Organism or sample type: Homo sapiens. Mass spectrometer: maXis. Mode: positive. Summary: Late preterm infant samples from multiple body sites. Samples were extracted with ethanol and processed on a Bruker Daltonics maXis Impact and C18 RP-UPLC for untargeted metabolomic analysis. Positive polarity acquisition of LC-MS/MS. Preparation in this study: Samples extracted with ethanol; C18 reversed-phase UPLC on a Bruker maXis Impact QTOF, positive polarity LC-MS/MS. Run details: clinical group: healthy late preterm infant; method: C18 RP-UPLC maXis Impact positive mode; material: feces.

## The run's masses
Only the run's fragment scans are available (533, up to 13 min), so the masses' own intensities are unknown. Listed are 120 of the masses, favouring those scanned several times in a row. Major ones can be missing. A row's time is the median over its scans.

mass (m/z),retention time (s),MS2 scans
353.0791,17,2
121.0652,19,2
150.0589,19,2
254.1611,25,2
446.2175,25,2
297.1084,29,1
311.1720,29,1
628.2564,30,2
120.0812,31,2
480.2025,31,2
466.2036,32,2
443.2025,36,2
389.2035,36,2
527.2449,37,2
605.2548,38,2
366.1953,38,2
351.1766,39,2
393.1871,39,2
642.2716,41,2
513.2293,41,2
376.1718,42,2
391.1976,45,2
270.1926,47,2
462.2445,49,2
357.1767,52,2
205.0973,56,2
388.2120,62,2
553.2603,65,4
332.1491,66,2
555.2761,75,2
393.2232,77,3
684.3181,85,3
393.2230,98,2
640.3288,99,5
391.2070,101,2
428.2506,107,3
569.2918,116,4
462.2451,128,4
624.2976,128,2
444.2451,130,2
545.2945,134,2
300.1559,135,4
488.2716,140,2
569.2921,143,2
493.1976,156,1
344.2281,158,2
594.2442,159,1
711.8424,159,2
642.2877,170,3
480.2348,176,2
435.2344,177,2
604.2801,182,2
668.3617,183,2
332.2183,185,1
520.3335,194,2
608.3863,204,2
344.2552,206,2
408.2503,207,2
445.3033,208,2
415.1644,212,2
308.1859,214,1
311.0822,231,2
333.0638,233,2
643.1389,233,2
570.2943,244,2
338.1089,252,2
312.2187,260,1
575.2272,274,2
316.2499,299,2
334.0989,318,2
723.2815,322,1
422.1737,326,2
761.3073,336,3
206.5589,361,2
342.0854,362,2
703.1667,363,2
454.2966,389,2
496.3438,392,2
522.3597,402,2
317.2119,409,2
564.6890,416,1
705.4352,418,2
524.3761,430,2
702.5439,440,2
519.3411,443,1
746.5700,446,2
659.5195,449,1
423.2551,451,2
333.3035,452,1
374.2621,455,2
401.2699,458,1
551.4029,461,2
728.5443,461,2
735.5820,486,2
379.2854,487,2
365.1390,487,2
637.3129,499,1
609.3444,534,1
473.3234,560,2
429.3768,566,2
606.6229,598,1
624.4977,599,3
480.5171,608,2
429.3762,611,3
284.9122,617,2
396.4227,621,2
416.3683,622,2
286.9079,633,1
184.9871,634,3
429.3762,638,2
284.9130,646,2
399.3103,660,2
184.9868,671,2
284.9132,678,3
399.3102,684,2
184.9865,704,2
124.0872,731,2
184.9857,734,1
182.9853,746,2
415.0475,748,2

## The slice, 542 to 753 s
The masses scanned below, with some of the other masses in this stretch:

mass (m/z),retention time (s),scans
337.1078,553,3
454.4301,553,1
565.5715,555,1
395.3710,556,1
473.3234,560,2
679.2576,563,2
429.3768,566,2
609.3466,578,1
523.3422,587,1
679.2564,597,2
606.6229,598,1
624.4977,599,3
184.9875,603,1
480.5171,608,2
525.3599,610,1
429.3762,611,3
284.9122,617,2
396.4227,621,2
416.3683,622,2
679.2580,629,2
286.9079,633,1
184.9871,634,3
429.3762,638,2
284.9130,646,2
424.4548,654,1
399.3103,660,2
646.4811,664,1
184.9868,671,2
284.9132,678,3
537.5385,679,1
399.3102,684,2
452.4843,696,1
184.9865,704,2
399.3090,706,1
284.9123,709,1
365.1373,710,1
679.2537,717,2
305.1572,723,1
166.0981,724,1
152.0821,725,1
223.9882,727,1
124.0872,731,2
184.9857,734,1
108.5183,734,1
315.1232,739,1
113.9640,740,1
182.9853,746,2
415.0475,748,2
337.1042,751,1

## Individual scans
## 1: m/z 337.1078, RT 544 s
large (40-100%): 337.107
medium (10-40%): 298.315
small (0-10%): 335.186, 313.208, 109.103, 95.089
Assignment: Ion formula probably C18H18NaO5+. This scan alone may not settle the call.

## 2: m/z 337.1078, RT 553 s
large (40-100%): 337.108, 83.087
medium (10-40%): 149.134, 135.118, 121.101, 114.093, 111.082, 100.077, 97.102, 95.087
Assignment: Ion formula probably C18H18NaO5+. This scan alone may not settle the call.

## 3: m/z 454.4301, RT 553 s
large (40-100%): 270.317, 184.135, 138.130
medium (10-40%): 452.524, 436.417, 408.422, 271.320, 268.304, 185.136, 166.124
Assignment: Tentatively 10-(octadecylamino)-10-oxodecanoic acid, CCCCCCCCCCCCCCCCCCNC(=O)CCCCCCCCC(=O)O or a related isomer (C28H55NO3, [M+H]+). Class: Fatty Acyls. This scan alone may not settle the call.

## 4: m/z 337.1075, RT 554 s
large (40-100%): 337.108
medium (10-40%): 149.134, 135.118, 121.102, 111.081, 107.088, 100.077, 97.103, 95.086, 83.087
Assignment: Ion formula probably C18H18NaO5+. This scan alone may not settle the call.

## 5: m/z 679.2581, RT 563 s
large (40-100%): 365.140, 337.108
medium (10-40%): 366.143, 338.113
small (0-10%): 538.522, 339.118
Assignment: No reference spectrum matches. Ranked ion formulas (unconfirmed): C40H39O10+, score 0.26.

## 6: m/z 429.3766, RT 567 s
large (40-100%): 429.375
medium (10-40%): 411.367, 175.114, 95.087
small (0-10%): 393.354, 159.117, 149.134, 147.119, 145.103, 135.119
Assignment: Tentatively CCC(CCC(C)C1CCC2C3C(=O)C=C4CC(O)CCC4(C)C3CCC12C)C(C)C or a related isomer (C29H48O2, [M+H]+).
Ranked candidates for C29H48O2 [M+H]+:
CCC(CCC(C)C1CCC2C3C(=O)C=C4CC(O)CCC4(C)C3CCC12C)C(C)C (24%)
6alpha-hydroxystigmast-4-en-3-one, CCC(CCC(C)C1CCC2C3CC(O)C4=CC(=O)CCC4(C)C3CCC12C)C(C)C (10%)
CCC(CCC(C)C1CCC2C3C(C=O)=C4CC(O)CCC4(C)C3CCC12C)C(C)C (5%)
none of these (61%)

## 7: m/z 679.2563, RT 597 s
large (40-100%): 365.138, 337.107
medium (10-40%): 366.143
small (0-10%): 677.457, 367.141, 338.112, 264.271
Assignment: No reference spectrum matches. Ranked ion formulas (unconfirmed): C40H39O10+, score 0.28.

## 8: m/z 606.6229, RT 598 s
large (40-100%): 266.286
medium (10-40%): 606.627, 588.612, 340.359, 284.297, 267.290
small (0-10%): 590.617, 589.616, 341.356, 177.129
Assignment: Peaks explained: 588.612 C40H78NO+, 340.359 C22H46NO+, 266.286 C18H36N+. Likely formula C40H79NO2 ([M+H]+, ion C40H80NO2+).

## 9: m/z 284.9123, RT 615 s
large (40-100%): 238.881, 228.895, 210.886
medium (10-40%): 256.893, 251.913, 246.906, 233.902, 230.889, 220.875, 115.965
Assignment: Reads as inorganic or metal-containing ion.

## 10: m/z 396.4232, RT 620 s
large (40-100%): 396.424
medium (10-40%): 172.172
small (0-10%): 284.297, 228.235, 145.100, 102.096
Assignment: Ion formula probably C26H54NO+.

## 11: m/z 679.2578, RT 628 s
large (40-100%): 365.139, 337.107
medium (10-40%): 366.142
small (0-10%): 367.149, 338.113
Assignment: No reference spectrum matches. Ranked ion formulas (unconfirmed): C40H39O10+, score 0.16; C33H43O15+, score 0.11.

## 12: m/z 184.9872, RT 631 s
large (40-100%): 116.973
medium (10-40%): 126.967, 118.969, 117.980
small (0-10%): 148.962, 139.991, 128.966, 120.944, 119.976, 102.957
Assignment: Reads as inorganic or metal-containing ion.

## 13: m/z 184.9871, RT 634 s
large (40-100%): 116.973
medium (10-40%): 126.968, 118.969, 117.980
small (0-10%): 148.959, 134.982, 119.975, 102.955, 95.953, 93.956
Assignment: Reads as inorganic or metal-containing ion.

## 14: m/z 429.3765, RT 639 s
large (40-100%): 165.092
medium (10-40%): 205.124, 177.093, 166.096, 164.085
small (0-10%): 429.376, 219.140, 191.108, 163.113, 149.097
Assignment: Likely formula C29H48O2 ([M+H]+, ion C29H49O2+). Class: Prenol lipids.

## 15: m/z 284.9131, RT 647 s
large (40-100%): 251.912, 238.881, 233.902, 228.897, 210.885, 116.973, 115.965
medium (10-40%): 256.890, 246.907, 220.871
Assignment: Reads as inorganic or metal-containing ion.

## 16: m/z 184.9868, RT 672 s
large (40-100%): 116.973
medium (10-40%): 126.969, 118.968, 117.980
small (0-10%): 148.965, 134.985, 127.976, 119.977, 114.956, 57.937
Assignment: Reads as inorganic or metal-containing ion.

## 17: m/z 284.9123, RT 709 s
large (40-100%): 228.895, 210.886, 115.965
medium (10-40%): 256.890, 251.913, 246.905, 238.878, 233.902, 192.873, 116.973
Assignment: Reads as inorganic or metal-containing ion.

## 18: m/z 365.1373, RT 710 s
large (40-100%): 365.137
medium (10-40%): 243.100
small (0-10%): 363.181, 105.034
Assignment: Ion formula probably C20H22NaO5+.

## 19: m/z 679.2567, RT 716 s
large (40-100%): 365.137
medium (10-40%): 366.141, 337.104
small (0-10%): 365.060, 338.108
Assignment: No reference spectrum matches. Ranked ion formulas (unconfirmed): C40H39O10+, score 0.14.

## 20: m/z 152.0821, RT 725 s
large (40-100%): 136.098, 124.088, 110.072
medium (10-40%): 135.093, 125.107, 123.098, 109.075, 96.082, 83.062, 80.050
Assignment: Likely formula C7H9N3O ([M+H]+, ion C7H10N3O+).
Ranked candidates for C7H11N3O2 [M+H-H2O]+:
1-Methyl-L-histidine, Cn1cnc(CC(N)C(=O)O)c1 (17%)
none of these (83%)

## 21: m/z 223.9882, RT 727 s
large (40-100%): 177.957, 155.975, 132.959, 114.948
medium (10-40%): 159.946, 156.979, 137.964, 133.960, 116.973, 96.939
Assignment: Reads as inorganic or metal-containing ion.

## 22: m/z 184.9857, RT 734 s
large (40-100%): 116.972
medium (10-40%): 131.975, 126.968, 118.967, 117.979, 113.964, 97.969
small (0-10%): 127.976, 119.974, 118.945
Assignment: Reads as inorganic or metal-containing ion.

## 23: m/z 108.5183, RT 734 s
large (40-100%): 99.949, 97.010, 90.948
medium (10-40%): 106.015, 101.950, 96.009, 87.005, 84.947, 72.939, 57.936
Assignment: Reads as inorganic or metal-containing ion. This scan alone may not settle the call.

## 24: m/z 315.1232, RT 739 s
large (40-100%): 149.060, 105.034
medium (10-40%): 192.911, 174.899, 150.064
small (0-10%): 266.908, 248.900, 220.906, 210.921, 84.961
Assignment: Fragments: 149.060 C9H9O2+, 105.034 C7H5O+. [M+H]+ of C18H18O5; best candidate, uncertain: Diethylene glycol dibenzoate, O=C(OCCOCCOC(=O)c1ccccc1)c1ccccc1.
Ranked candidates for C18H18O5 [M+H]+:
Diethylene glycol dibenzoate, O=C(OCCOCCOC(=O)c1ccccc1)c1ccccc1 (70%)
none of these (30%)

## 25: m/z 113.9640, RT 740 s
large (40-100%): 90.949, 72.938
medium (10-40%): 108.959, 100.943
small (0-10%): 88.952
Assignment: Reads as inorganic or metal-containing ion.

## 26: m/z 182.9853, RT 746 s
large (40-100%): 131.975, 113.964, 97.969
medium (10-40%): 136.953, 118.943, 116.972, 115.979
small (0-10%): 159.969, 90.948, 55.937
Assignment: Reads as inorganic or metal-containing ion.

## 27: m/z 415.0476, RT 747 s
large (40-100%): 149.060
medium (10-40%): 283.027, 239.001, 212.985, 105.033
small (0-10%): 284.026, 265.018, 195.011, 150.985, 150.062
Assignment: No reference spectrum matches. No formula scored well.

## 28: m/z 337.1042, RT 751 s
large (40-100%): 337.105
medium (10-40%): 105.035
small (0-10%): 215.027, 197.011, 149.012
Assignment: Ion formula probably C18H18NaO5+. This scan alone may not settle the call.

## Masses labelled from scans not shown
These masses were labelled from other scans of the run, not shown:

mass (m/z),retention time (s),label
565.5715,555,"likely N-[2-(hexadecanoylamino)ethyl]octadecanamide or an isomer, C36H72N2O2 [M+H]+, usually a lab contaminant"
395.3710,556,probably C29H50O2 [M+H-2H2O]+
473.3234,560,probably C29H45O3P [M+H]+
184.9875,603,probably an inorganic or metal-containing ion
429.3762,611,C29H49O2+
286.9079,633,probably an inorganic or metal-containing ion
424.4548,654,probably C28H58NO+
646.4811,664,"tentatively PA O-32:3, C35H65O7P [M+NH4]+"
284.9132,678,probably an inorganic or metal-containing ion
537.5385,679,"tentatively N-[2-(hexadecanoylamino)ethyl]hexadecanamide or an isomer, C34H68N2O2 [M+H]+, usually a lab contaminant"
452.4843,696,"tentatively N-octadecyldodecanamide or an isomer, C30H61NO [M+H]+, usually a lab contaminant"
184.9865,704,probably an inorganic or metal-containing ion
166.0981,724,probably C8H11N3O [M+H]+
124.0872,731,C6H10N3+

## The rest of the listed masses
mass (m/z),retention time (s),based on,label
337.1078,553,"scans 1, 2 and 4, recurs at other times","tentatively C18H18NaO5+ (perhaps background, or a peak's tail)"
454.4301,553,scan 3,"tentatively 10-(octadecylamino)-10-oxodecanoic acid or an isomer, C28H55NO3 [M+H]+, usually a lab contaminant"
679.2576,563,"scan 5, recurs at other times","unlabelled (perhaps background, or a peak's tail)"
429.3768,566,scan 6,"tentatively CCC(CCC(C)C1CCC2C3C(=O)C=C4CC(O)CCC4(C)C3CCC12C)C(C)C or an isomer, C29H48O2 [M+H]+"
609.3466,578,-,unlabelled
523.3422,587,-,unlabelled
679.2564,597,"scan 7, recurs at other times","unlabelled (perhaps background, or a peak's tail)"
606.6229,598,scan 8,probably C40H79NO2 [M+H]+
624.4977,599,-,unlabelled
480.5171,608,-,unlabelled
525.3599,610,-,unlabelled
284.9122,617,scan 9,probably an inorganic or metal-containing ion
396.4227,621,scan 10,tentatively C26H54NO+
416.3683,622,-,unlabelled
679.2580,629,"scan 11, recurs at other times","unlabelled (perhaps background, or a peak's tail)"
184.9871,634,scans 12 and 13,probably an inorganic or metal-containing ion
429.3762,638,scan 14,probably C29H48O2 [M+H]+
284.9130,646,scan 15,probably an inorganic or metal-containing ion
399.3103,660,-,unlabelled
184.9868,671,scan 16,probably an inorganic or metal-containing ion
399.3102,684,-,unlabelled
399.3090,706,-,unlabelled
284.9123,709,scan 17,probably an inorganic or metal-containing ion
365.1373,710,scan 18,tentatively C20H22NaO5+
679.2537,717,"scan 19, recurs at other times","unlabelled (perhaps background, or a peak's tail)"
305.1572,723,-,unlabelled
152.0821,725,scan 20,probably C7H9N3O [M+H]+
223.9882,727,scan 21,probably an inorganic or metal-containing ion
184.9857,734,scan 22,probably an inorganic or metal-containing ion
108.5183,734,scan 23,probably an inorganic or metal-containing ion
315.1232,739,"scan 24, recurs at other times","tentatively Diethylene glycol dibenzoate, C18H18O5 [M+H]+, usually a lab contaminant (perhaps background, or a peak's tail)"
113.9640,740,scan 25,probably an inorganic or metal-containing ion
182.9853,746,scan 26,probably an inorganic or metal-containing ion
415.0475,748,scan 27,unlabelled
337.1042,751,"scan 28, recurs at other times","tentatively C18H18NaO5+ (perhaps background, or a peak's tail)"